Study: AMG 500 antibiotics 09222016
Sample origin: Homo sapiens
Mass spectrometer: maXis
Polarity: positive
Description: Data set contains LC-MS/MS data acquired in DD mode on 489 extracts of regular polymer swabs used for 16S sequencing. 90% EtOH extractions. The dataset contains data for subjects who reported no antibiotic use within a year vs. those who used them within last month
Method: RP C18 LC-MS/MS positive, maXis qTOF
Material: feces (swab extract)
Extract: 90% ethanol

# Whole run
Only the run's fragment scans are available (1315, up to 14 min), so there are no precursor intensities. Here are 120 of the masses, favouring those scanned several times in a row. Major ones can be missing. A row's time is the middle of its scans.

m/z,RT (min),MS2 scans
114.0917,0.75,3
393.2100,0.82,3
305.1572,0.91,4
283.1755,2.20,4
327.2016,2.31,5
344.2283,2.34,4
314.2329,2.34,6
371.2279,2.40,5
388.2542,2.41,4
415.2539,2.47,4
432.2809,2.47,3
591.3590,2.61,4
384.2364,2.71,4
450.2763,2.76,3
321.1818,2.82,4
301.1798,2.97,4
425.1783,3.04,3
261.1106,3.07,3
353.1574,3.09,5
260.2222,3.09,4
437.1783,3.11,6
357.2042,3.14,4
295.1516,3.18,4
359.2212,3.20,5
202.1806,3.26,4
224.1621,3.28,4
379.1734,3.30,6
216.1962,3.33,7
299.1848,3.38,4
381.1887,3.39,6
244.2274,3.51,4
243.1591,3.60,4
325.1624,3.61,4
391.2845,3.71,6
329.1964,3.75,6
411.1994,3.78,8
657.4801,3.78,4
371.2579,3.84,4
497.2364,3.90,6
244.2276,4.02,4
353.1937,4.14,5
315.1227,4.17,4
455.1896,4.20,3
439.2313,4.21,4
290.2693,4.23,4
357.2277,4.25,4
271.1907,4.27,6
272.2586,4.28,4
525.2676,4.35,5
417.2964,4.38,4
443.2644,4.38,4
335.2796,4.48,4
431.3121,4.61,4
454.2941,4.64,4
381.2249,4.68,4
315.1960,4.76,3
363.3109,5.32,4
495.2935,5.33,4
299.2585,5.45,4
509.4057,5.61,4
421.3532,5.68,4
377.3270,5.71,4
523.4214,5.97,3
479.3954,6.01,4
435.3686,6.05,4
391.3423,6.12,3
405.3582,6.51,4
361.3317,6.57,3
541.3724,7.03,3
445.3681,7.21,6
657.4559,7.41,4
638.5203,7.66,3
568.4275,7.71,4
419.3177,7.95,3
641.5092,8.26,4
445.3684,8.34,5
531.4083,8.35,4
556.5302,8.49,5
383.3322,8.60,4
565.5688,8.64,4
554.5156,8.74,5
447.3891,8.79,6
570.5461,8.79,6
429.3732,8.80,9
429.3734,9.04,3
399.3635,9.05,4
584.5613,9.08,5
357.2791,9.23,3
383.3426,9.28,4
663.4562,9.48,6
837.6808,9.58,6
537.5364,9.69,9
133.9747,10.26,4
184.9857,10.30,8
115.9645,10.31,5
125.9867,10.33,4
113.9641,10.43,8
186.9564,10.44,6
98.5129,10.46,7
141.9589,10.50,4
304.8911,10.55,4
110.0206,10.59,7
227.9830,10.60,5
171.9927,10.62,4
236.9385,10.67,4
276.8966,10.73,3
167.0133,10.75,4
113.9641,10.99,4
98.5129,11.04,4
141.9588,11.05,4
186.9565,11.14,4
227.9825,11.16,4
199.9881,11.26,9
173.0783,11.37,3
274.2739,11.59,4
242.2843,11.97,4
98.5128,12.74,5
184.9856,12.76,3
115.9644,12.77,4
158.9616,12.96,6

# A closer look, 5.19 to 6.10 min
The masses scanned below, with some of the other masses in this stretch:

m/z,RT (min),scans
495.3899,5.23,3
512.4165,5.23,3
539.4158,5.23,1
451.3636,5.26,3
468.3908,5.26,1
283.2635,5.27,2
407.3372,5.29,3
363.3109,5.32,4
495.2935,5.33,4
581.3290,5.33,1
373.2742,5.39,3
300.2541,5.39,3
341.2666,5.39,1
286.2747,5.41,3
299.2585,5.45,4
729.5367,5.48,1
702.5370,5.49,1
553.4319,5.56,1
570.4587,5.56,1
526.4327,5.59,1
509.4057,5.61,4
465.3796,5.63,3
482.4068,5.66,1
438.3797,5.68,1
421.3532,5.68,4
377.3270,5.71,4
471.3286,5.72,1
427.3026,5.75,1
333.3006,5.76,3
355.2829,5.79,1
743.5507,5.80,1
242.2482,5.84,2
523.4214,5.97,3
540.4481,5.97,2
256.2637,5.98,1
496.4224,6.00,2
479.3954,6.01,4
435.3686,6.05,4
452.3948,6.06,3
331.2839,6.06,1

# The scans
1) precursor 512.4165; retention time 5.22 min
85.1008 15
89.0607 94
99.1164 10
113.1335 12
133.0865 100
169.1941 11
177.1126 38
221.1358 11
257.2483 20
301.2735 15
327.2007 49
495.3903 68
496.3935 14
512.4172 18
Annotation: Tentatively Dodecylheptaglycol, CCCCCCCCCCCCOCCOCCOCCOCCOCCOCCOCCO or a related isomer (C26H54O8, [M+NH4]+). Estimated probability 0.68.
Peak assignments: 85.1008: C6H13+; 89.0607: C4H9O2+; 99.1164: C7H15+; 113.1335: C8H17+; 133.0865: C6H13O3+; 177.1126: C8H17O4+; 257.2483: C16H33O2+; 327.2007: C14H31O8+; 495.3903: C26H55O8+; 512.4172: C26H58NO8+ (precursor)

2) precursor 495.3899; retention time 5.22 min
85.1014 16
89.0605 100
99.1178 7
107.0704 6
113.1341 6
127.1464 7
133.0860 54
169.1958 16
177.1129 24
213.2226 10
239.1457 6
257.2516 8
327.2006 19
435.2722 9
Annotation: Appears at about the same time as scan 1, and the two masses fit one molecule, C26H54O8, as [M+NH4]+ there and [M+H]+ here. The ion is then C26H55O8+.
Peak assignments: 85.1014: C6H13+; 89.0605: C4H9O2+; 99.1178: C7H15+; 133.0860: C6H13O3+; 169.1958: C12H25+; 177.1129: C8H17O4+; 327.2006: C14H31O8+

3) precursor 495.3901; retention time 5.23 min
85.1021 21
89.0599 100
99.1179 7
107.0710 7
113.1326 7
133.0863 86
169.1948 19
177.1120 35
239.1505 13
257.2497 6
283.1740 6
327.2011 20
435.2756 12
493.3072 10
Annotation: Elutes with scan 1, and together they fit one molecule, C26H54O8, as [M+NH4]+ there and [M+H]+ here. So this ion is probably C26H55O8+.
Peak assignments: 85.1021: C6H13+; 89.0599: C4H9O2+; 99.1179: C7H15+; 113.1326: C8H17+; 133.0863: C6H13O3+; 169.1948: C12H25+; 177.1120: C8H17O4+; 239.1505: C10H23O6+; 283.1740: C12H27O7+; 327.2011: C14H31O8+

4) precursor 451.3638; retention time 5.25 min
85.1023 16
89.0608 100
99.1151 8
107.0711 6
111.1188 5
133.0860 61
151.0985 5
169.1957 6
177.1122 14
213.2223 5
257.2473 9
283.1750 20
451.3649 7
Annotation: Composition C24H51O7+; not identified further. Estimated probability 1.00. Likely class: Organooxygen compounds.
Peak assignments: 85.1023: C6H13+; 107.0711: C4H11O3+; 169.1957: C12H25+; 213.2223: C14H29O+; 257.2473: C16H33O2+; 283.1750: C12H27O7+; 451.3649: C24H51O7+ (precursor)

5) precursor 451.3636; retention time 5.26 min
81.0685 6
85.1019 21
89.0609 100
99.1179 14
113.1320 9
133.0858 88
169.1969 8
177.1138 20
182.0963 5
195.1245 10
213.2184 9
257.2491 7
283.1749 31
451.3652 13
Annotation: Composition C24H51O7+; not identified further. Estimated probability 1.00.
Peak assignments: 85.1019: C6H13+; 99.1179: C7H15+; 113.1320: C8H17+; 257.2491: C16H33O2+; 283.1749: C12H27O7+; 451.3652: C24H51O7+ (precursor)

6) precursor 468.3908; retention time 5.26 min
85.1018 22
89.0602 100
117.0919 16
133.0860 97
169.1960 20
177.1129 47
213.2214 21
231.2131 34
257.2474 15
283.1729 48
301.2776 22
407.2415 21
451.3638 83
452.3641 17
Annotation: Tentatively Hexaethylene glycol monododecyl ether, CCCCCCCCCCCCOCCOCCOCCOCCOCCOCCO or a related isomer (C24H50O7, [M+NH4]+). Estimated probability 0.66. Likely class: Organooxygen compounds.
Peak assignments: 85.1018: C6H13+; 117.0919: C6H13O2+; 169.1960: C12H25+; 213.2214: C14H29O+; 257.2474: C16H33O2+; 451.3638: C24H51O7+

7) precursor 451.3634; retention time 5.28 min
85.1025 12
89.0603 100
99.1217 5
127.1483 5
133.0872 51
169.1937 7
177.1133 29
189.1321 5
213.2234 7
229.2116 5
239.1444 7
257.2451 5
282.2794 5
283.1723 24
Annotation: Elutes with scan 6, and the two masses fit one molecule, C24H50O7, as [M+NH4]+ there and [M+H]+ here. The ion is then C24H51O7+.
Peak assignments: 127.1483: C9H19+

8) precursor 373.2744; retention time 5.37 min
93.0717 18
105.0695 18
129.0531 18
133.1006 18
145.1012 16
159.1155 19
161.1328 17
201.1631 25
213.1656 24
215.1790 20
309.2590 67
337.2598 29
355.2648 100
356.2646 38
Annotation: Composition C24H37O3+; not identified further. Estimated probability 1.00.
Possible structures for C24H38O4 [M+H-H2O]+ (probability): 12-Ketolithocholic acid, CC(CCC(=O)O)C1CCC2C3CCC4CC(O)CCC4(C)C3CC(=O)C12C: 37%; something else: 63%
Peak assignments: 105.0695: C8H9+; 133.1006: C10H13+; 145.1012: C11H13+; 161.1328: C12H17+; 201.1631: C15H21+; 215.1790: C16H23+; 309.2590: C23H33+; 355.2648: C24H35O2+

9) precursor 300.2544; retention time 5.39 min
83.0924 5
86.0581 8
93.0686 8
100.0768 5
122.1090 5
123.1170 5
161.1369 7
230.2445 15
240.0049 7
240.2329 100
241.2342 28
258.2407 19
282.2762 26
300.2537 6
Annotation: Losses from the precursor: C2H4O2 to 240.2329. Small ions: 100.0768 C5H10NO+. Candidate ion formulas, none certain: C17H34NO3+ 0.42. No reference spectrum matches.

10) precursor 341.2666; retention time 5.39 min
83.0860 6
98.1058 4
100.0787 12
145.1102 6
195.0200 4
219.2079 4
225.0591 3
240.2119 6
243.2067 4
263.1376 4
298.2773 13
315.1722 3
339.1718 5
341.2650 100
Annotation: Composition C18H38NaO4+; not identified further. This ion alone may not settle the call.

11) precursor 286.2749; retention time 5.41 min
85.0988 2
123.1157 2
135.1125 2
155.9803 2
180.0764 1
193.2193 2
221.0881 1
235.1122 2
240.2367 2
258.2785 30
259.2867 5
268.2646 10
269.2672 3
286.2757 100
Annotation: Ion C17H36NO2+, likely [M+H]+ of C17H35NO2; structure open. Estimated probability 0.78.
Possible structures for C17H35NO2 [M+H]+ (probability): 3-dehydro-15-methylhexadecasphinganine, CC(C)CCCCCCCCCCCC(=O)C(N)CO: 5%; something else: 95%
Peak assignments: 258.2785: C16H36NO+; 268.2646: C17H34NO+; 286.2757: C17H36NO2+ (precursor)

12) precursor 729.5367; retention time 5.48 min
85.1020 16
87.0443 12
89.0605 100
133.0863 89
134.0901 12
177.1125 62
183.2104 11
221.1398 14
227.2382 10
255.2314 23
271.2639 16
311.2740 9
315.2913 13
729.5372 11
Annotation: Ion C37H77O13+, likely [M+H]+ of C37H76O13; structure open. Estimated probability 0.88. Likely class: Organooxygen compounds.
Possible structures for C37H76O13 [M+H]+ (probability): CCCCCCCCCCCCCOCCOCCOCCOCCOCCOCCOCCOCCOCCOCCOCCOCCO: 36%; CC(C)CCCCCCCCCCOCCOCCOCCOCCOCCOCCOCCOCCOCCOCCOCCOCCO: 6%; CCCCCCC(CCCCC)COCCOCCOCCOCCOCCOCCOCCOCCOCCOCCOCCOCCO: 5%; CCCCCCCC(CCCCC)OCCOCCOCCOCCOCCOCCOCCOCCOCCOCCOCCOCCO: 4%; something else: 49%
Peak assignments: 85.1020: C6H13+; 87.0443: C4H7O2+; 89.0605: C4H9O2+; 133.0863: C6H13O3+; 177.1125: C8H17O4+; 183.2104: C13H27+; 221.1398: C10H21O5+; 227.2382: C15H31O+; 255.2314: C16H31O2+; 271.2639: C17H35O2+; 311.2740: C23H35+; 315.2913: C19H39O3+; 729.5372: C37H77O13+ (precursor)

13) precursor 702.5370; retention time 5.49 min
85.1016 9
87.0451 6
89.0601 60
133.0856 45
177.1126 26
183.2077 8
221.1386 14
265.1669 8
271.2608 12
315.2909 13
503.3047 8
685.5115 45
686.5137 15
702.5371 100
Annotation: Tentatively CCCCCCCCCCCCCOCCOCCOCCOCCOCCOCCOCCOCCOCCOCCOCCO or a related isomer (C35H72O12, [M+NH4]+). Estimated probability 0.51.
Possible structures for C35H72O12 [M+NH4]+ (probability): CCCCCCCCCCCCCOCCOCCOCCOCCOCCOCCOCCOCCOCCOCCOCCO: 41%; CC(C)CCCCCCCCCCOCCOCCOCCOCCOCCOCCOCCOCCOCCOCCOCCO: 7%; something else: 52%
Peak assignments: 85.1016: C6H13+; 87.0451: C4H7O2+; 89.0601: C4H9O2+; 133.0856: C6H13O3+; 177.1126: C8H17O4+; 221.1386: C10H21O5+; 265.1669: C15H23NO3+•; 315.2909: C19H39O3+; 503.3047: C22H47O12+; 685.5115: C35H73O12+; 702.5371: C35H76NO12+ (precursor)

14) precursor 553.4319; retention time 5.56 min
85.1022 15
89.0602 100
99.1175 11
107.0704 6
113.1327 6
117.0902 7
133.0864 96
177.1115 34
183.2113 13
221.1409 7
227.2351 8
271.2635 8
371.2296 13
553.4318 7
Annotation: Ion C29H61O9+, likely [M+H]+ of C29H60O9; structure open. Estimated probability 0.95. Likely class: Organooxygen compounds.
Possible structures for C29H60O9 [M+H]+ (probability): CCCCCCCCCCCCCOCCOCCOCCOCCOCCOCCOCCOCCO: 36%; CC(C)CCCCCCCCCCOCCOCCOCCOCCOCCOCCOCCOCCO: 5%; something else: 59%
Peak assignments: 85.1022: C6H13+; 89.0602: C4H9O2+; 99.1175: C7H15+; 107.0704: C4H11O3+; 113.1327: C8H17+; 117.0902: C6H13O2+; 133.0864: C6H13O3+; 177.1115: C8H17O4+; 183.2113: C13H27+; 271.2635: C17H35O2+; 371.2296: C16H35O9+; 553.4318: C29H61O9+ (precursor)

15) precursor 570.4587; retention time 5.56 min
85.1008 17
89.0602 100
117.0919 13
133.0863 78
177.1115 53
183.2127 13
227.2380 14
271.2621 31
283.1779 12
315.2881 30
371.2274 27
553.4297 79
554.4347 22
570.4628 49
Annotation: Comes out with scan 14, and the two masses fit one molecule, C29H60O9, as [M+H]+ there and [M+NH4]+ here. That would make the ion C29H64NO9+.
Possible structures for C29H60O9 [M+NH4]+ (probability): CCCCCCCCCCCCCOCCOCCOCCOCCOCCOCCOCCOCCO: 33%; CC(C)CCCCCCCCCCOCCOCCOCCOCCOCCOCCOCCOCCO: 7%; something else: 60%
Peak assignments: 85.1008: C6H13+; 89.0602: C4H9O2+; 117.0919: C6H13O2+; 133.0863: C6H13O3+; 177.1115: C8H17O4+; 227.2380: C15H31O+; 271.2621: C17H35O2+; 283.1779: C15H25NO4+•; 371.2274: C16H35O9+; 553.4297: C29H61O9+; 570.4628: C29H64NO9+ (precursor)

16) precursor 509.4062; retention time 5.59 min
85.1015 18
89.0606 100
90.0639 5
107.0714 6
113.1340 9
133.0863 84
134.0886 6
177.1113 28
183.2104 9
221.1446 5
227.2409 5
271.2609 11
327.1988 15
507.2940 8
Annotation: Ion C27H57O8+, likely [M+H]+ of C27H56O8; structure open. Estimated probability 0.97.
Possible structures for C27H56O8 [M+H]+ (probability): CCCCCCCCCCCCCOCCOCCOCCOCCOCCOCCOCCO: 13%; CC(C)CCCCCCCCCCOCCOCCOCCOCCOCCOCCOCCO: 9%; something else: 78%
Peak assignments: 85.1015: C6H13+; 107.0714: C4H11O3+; 183.2104: C13H27+

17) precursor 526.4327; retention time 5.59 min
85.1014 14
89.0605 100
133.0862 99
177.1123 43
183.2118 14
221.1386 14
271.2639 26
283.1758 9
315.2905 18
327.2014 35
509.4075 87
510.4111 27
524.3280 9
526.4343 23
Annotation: Comes out with scan 16, and the two masses fit one molecule, C27H56O8, as [M+H]+ there and [M+NH4]+ here. The ion is then C27H60NO8+.
Possible structures for C27H56O8 [M+NH4]+ (probability): CCCCCCCCCCCCCOCCOCCOCCOCCOCCOCCOCCO: 23%; CC(C)CCCCCCCCCCOCCOCCOCCOCCOCCOCCOCCO: 16%; something else: 61%
Peak assignments: 85.1014: C6H13+; 183.2118: C13H27+; 271.2639: C17H35O2+; 283.1758: C12H27O7+; 327.2014: C14H31O8+; 509.4075: C27H57O8+; 526.4343: C27H60NO8+ (precursor)

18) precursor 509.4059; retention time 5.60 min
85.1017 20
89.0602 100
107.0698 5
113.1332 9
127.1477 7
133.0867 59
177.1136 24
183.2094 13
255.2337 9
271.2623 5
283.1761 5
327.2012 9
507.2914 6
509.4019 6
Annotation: Ion C27H57O8+, likely [M+H]+ of C27H56O8; structure open. Estimated probability 0.97.
Possible structures for C27H56O8 [M+H]+ (probability): CCCCCCCCCCCCCOCCOCCOCCOCCOCCOCCOCCO: 13%; CC(C)CCCCCCCCCCOCCOCCOCCOCCOCCOCCOCCO: 9%; something else: 78%
Peak assignments: 85.1017: C6H13+; 107.0698: C4H11O3+; 113.1332: C8H17+; 127.1477: C9H19+; 255.2337: C16H31O2+; 271.2623: C17H35O2+; 283.1761: C12H27O7+; 327.2012: C14H31O8+; 509.4019: C27H57O8+ (precursor)

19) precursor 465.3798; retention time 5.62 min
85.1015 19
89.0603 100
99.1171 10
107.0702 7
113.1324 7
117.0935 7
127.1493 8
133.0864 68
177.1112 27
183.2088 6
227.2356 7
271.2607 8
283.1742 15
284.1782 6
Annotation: Ion C25H53O7+, likely [M+H]+ of C25H52O7; structure open. Estimated probability 0.96. Likely class: Organooxygen compounds.
Peak assignments: 85.1015: C6H13+; 99.1171: C7H15+; 107.0702: C4H11O3+; 113.1324: C8H17+; 127.1493: C9H19+; 283.1742: C12H27O7+

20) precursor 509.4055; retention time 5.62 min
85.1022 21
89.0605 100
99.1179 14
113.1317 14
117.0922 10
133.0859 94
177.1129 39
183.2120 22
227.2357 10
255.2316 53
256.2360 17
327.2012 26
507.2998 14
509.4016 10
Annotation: Ion C27H57O8+, likely [M+H]+ of C27H56O8; structure open. Estimated probability 0.93.
Possible structures for C27H56O8 [M+H]+ (probability): CCCCCCCCCCCCCOCCOCCOCCOCCOCCOCCOCCO: 20%; CC(C)CCCCCCCCCCOCCOCCOCCOCCOCCOCCOCCO: 5%; something else: 75%
Peak assignments: 85.1022: C6H13+; 99.1179: C7H15+; 113.1317: C8H17+; 117.0922: C6H13O2+; 183.2120: C13H27+; 255.2316: C16H31O2+; 327.2012: C14H31O8+; 509.4016: C27H57O8+ (precursor)

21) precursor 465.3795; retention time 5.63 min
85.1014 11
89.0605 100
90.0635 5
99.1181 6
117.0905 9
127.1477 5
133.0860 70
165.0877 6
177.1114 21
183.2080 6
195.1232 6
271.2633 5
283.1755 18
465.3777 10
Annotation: Ion C25H53O7+, likely [M+H]+ of C25H52O7; structure open. Estimated probability 0.94.
Possible structures for C25H52O7 [M+H]+ (probability): CCCCCCCCCCCCCOCCOCCOCCOCCOCCOCCO: 24%; CC(C)CCCCCCCCCCOCCOCCOCCOCCOCCOCCO: 5%; something else: 71%
Peak assignments: 85.1014: C6H13+; 117.0905: C6H13O2+; 127.1477: C9H19+; 195.1232: C8H19O5+; 271.2633: C17H35O2+; 283.1755: C12H27O7+; 465.3777: C25H53O7+ (precursor)

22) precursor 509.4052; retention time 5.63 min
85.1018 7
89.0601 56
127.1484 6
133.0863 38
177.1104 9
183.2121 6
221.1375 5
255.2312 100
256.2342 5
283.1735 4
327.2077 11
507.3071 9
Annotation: Ion C27H57O8+, likely [M+H]+ of C27H56O8; structure open. Estimated probability 0.89. Likely class: Organooxygen compounds.
Possible structures for C27H56O8 [M+H]+ (probability): CCCCCCCCCCCCCOCCOCCOCCOCCOCCOCCOCCO: 11%; CC(C)CCCCCCCCCCOCCOCCOCCOCCOCCOCCOCCO: 5%; something else: 84%
Peak assignments: 85.1018: C6H13+; 127.1484: C9H19+; 183.2121: C13H27+; 255.2312: C16H31O2+

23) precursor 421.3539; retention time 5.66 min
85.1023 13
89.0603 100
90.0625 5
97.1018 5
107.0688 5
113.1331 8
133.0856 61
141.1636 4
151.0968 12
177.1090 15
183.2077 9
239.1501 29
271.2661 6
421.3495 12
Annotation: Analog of Laureth-5 (CCCCCCCCCCCCOCCOCCOCCOCCOCCO); mass difference +14.0157, +CH2. So [M+H]+ of C23H48O6. Likely change: one more CH2 (methylated form or homolog). The formula is firmer than the structure.
Peak assignments: 85.1023: C6H13+; 97.1018: C7H13+; 113.1331: C8H17+; 141.1636: C10H21+; 151.0968: C6H15O4+; 239.1501: C10H23O6+; 421.3495: C23H49O6+ (precursor)

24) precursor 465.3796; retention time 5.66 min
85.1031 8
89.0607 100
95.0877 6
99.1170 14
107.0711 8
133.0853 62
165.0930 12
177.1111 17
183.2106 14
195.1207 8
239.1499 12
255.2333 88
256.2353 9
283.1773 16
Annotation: Ion C25H53O7+, likely [M+H]+ of C25H52O7; structure open. Estimated probability 0.95.
Possible structures for C25H52O7 [M+H]+ (probability): CCCCCCCCCCCCCOCCOCCOCCOCCOCCOCCO: 26%; CC(C)CCCCCCCCCCOCCOCCOCCOCCOCCOCCO: 4%; something else: 70%
Peak assignments: 99.1170: C7H15+; 107.0711: C4H11O3+; 183.2106: C13H27+; 239.1499: C10H23O6+; 255.2333: C16H31O2+; 283.1773: C12H27O7+

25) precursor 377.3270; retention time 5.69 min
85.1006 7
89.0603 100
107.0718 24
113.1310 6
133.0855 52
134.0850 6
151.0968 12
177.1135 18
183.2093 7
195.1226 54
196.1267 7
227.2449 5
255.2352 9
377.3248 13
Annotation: Ion C21H45O5+, likely [M+H]+ of C21H44O5; structure open. Estimated probability 0.96.
Possible structures for C21H44O5 [M+H]+ (probability): 2-[2-[2-(2-tridecoxyethoxy)ethoxy]ethoxy]ethanol, CCCCCCCCCCCCCOCCOCCOCCOCCO: 43%; 2-[2-[2-[2-(11-methyldodecoxy)ethoxy]ethoxy]ethoxy]ethanol, CC(C)CCCCCCCCCCOCCOCCOCCOCCO: 5%; something else: 52%
Peak assignments: 85.1006: C6H13+; 151.0968: C6H15O4+; 195.1226: C8H19O5+; 377.3248: C21H45O5+ (precursor)

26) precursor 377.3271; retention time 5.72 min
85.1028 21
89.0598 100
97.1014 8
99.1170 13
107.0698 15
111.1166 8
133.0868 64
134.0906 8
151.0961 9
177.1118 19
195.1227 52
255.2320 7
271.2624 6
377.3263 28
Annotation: Ion C21H45O5+, likely [M+H]+ of C21H44O5; structure open. Estimated probability 0.97. Likely class: Organooxygen compounds.
Possible structures for C21H44O5 [M+H]+ (probability): 2-[2-[2-(2-tridecoxyethoxy)ethoxy]ethoxy]ethanol, CCCCCCCCCCCCCOCCOCCOCCOCCO: 43%; 2-[2-[2-[2-(11-methyldodecoxy)ethoxy]ethoxy]ethoxy]ethanol, CC(C)CCCCCCCCCCOCCOCCOCCOCCO: 5%; something else: 52%
Peak assignments: 97.1014: C7H13+; 99.1170: C7H15+; 107.0698: C4H11O3+; 111.1166: C8H15+; 151.0961: C6H15O4+; 195.1227: C8H19O5+; 271.2624: C17H35O2+; 377.3263: C21H45O5+ (precursor)

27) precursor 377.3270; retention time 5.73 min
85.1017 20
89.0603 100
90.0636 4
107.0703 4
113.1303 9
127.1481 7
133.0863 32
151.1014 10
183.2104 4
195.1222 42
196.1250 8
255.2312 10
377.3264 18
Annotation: Ion C21H45O5+, likely [M+H]+ of C21H44O5; structure open. Estimated probability 0.97. Likely class: Organooxygen compounds.
Possible structures for C21H44O5 [M+H]+ (probability): 2-[2-[2-(2-tridecoxyethoxy)ethoxy]ethoxy]ethanol, CCCCCCCCCCCCCOCCOCCOCCOCCO: 43%; 2-[2-[2-[2-(11-methyldodecoxy)ethoxy]ethoxy]ethoxy]ethanol, CC(C)CCCCCCCCCCOCCOCCOCCOCCO: 5%; something else: 52%
Peak assignments: 85.1017: C6H13+; 107.0703: C4H11O3+; 127.1481: C9H19+; 183.2104: C13H27+; 195.1222: C8H19O5+; 377.3264: C21H45O5+ (precursor)

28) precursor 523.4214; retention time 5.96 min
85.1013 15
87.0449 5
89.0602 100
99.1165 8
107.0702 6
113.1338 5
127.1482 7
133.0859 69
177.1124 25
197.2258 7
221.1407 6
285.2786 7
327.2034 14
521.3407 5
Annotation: Ion C28H59O8+, likely [M+H]+ of C28H58O8; structure open. Estimated probability 0.94.
Possible structures for C28H58O8 [M+H]+ (probability): CCCCCCCCCCCCCCOCCOCCOCCOCCOCCOCCOCCO: 45%; something else: 55%
Peak assignments: 85.1013: C6H13+; 87.0449: C4H7O2+; 99.1165: C7H15+; 107.0702: C4H11O3+; 127.1482: C9H19+; 197.2258: C14H29+; 285.2786: C18H37O2+; 327.2034: C14H31O8+

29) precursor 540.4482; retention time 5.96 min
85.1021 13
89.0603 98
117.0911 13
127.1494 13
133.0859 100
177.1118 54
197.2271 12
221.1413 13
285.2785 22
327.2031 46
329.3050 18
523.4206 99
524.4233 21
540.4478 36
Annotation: Appears at about the same time as scan 28, and together they fit one molecule, C28H58O8, as [M+H]+ there and [M+NH4]+ here. Tentatively CCCCCCCCCCCCCCOCCOCCOCCOCCOCCOCCOCCO or a related isomer (C28H58O8, [M+NH4]+). Estimated probability 0.51.
Peak assignments: 85.1021: C6H13+; 117.0911: C6H13O2+; 127.1494: C9H19+; 197.2271: C14H29+; 285.2785: C18H37O2+; 327.2031: C14H31O8+; 523.4206: C28H59O8+; 540.4478: C28H62NO8+ (precursor)

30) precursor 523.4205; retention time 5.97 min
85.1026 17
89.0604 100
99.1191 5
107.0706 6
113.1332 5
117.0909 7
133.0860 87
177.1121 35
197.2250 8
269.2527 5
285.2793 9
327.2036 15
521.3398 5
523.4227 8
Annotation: Elutes with scan 29, and together they fit one molecule, C28H58O8, as [M+NH4]+ there and [M+H]+ here. The ion is then C28H59O8+.
Possible structures for C28H58O8 [M+H]+ (probability): CCCCCCCCCCCCCCOCCOCCOCCOCCOCCOCCOCCO: 45%; something else: 55%
Peak assignments: 107.0706: C4H11O3+; 113.1332: C8H17+; 117.0909: C6H13O2+; 285.2793: C18H37O2+; 327.2036: C14H31O8+; 523.4227: C28H59O8+ (precursor)

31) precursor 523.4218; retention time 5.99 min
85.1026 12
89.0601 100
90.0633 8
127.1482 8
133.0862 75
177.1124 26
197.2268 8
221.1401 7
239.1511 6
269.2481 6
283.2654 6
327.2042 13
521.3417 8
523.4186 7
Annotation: Elutes with scan 29, and together they fit one molecule, C28H58O8, as [M+NH4]+ there and [M+H]+ here. The ion is then C28H59O8+.
Possible structures for C28H58O8 [M+H]+ (probability): CCCCCCCCCCCCCCOCCOCCOCCOCCOCCOCCOCCO: 45%; something else: 55%
Peak assignments: 127.1482: C9H19+; 197.2268: C14H29+; 269.2481: C17H33O2+; 283.2654: C18H35O2+; 523.4186: C28H59O8+ (precursor)

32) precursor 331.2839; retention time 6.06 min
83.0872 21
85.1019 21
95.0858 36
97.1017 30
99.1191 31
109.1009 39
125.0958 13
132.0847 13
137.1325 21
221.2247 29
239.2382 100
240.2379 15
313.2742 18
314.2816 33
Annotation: Tentatively the lipid MG 16:0 (C19H38O4, [M+H]+). Estimated probability 0.53.
Peak assignments: 85.1019: C6H13+; 95.0858: C7H11+; 97.1017: C7H13+; 109.1009: C8H13+; 125.0958: C8H13O+; 137.1325: C10H17+; 239.2382: C16H31O+; 313.2742: C19H37O3+

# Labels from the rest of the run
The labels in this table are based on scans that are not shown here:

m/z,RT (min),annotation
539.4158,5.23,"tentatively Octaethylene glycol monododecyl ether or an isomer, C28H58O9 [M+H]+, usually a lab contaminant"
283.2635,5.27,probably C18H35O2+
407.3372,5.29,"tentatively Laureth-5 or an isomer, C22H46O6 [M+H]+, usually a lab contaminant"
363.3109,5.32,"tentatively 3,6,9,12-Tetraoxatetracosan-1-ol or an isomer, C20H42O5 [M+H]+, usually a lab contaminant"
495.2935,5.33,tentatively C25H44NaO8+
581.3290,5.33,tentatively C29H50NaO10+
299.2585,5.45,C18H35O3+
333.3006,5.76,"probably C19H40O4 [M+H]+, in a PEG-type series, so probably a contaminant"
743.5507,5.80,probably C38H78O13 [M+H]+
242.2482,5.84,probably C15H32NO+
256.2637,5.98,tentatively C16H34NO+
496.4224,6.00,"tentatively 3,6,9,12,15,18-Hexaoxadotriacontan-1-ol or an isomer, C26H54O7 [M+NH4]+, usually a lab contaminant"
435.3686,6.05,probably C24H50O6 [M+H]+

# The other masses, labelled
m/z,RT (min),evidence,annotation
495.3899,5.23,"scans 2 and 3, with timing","probably [M+H]+ of the molecule that gives 512.4165 (tentatively Dodecylheptaglycol or an isomer), usually a lab contaminant"
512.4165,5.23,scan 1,"tentatively Dodecylheptaglycol or an isomer, C26H54O8 [M+NH4]+, usually a lab contaminant"
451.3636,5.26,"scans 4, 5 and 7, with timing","probably [M+H]+ of the molecule that gives 468.3908 (tentatively Hexaethylene glycol monododecyl ether or an isomer), usually a lab contaminant"
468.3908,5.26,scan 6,"tentatively Hexaethylene glycol monododecyl ether or an isomer, C24H50O7 [M+NH4]+, usually a lab contaminant"
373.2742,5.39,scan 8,C24H37O3+
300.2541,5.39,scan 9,no label
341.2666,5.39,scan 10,probably C18H38NaO4+
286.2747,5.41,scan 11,probably C17H35NO2 [M+H]+
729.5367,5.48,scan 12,probably C37H76O13 [M+H]+
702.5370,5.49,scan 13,"tentatively CCCCCCCCCCCCCOCCOCCOCCOCCOCCOCCOCCOCCOCCOCCOCCO or an isomer, C35H72O12 [M+NH4]+, usually a lab contaminant"
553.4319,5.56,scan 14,"probably C29H60O9 [M+H]+, in a PEG-type series, so probably a contaminant"
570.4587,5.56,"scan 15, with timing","probably [M+NH4]+ of the molecule that gives 553.4319 (C29H60O9), in a PEG-type series, so probably a contaminant"
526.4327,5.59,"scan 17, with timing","probably [M+NH4]+ of the molecule that gives 509.4057 (C27H56O8), in a PEG-type series, so probably a contaminant"
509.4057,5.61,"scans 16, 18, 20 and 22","probably C27H56O8 [M+H]+, in a PEG-type series, so probably a contaminant"
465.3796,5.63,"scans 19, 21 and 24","probably C25H52O7 [M+H]+, in a PEG-type series, so probably a contaminant"
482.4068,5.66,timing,"probably [M+NH4]+ of the molecule that gives 465.3796 (C25H52O7), in a PEG-type series, so probably a contaminant"
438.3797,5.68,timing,"probably [M+NH4]+ of the molecule that gives 421.3532 (C23H48O6), in a PEG-type series, so probably a contaminant"
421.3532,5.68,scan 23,"probably C23H48O6 [M+H]+, in a PEG-type series, so probably a contaminant"
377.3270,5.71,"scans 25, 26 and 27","probably C21H44O5 [M+H]+, in a PEG-type series, so probably a contaminant"
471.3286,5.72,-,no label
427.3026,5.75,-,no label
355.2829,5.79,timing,"probably [M+Na]+ of the molecule that gives 333.3006 (C19H40O4), in a PEG-type series, so probably a contaminant"
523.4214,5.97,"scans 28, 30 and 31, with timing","probably [M+H]+ of the molecule that gives 540.4481 (tentatively CCCCCCCCCCCCCCOCCOCCOCCOCCOCCOCCOCCO or an isomer), usually a lab contaminant"
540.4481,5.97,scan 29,"tentatively CCCCCCCCCCCCCCOCCOCCOCCOCCOCCOCCOCCO or an isomer, C28H58O8 [M+NH4]+, usually a lab contaminant"
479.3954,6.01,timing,"probably [M+H]+ of the molecule that gives 496.4224 (tentatively 3,6,9,12,15,18-Hexaoxadotriacontan-1-ol or an isomer), usually a lab contaminant"
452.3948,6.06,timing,probably [M+NH4]+ of the molecule that gives 435.3686 (C24H50O6)
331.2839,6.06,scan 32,"tentatively MG 16:0, C19H38O4 [M+H]+"

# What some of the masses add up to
- At 5.23 min, 2 masses probably come from one molecule, tentatively Dodecylheptaglycol or an isomer (C26H54O8), usually a lab contaminant: 512.4165 [M+NH4]+ and 495.3899 [M+H]+.
- At 5.26 min, 2 masses probably come from one molecule, tentatively Hexaethylene glycol monododecyl ether or an isomer (C24H50O7), usually a lab contaminant: 468.3908 [M+NH4]+ and 451.3636 [M+H]+.
- At 5.56 min, 2 masses probably come from one molecule, C29H60O9, in a PEG-type series, so probably a contaminant: 553.4319 [M+H]+ and 570.4587 [M+NH4]+.
- At 5.61 min, 2 masses probably come from one molecule, C27H56O8, in a PEG-type series, so probably a contaminant: 509.4057 [M+H]+ and 526.4327 [M+NH4]+.
- At 5.63 min, 2 masses probably come from one molecule, C25H52O7, in a PEG-type series, so probably a contaminant: 465.3796 [M+H]+ and 482.4068 [M+NH4]+.
- At 5.68 min, 2 masses probably come from one molecule, C23H48O6, in a PEG-type series, so probably a contaminant: 421.3532 [M+H]+ and 438.3797 [M+NH4]+.
- At 5.76 min, 2 masses probably come from one molecule, C19H40O4, in a PEG-type series, so probably a contaminant: 333.3006 [M+H]+ and 355.2829 [M+Na]+.
- At 5.97 min, 2 masses probably come from one molecule, tentatively CCCCCCCCCCCCCCOCCOCCOCCOCCOCCOCCOCCO or an isomer (C28H58O8), usually a lab contaminant: 540.4481 [M+NH4]+ and 523.4214 [M+H]+.
- At 6.00 min, 2 masses probably come from one molecule, tentatively 3,6,9,12,15,18-Hexaoxadotriacontan-1-ol or an isomer (C26H54O7), usually a lab contaminant: 496.4224 [M+NH4]+ and 479.3954 [M+H]+.
- At 6.05 min, 2 masses probably come from one molecule, C24H50O6: 435.3686 [M+H]+ and 452.3948 [M+NH4]+.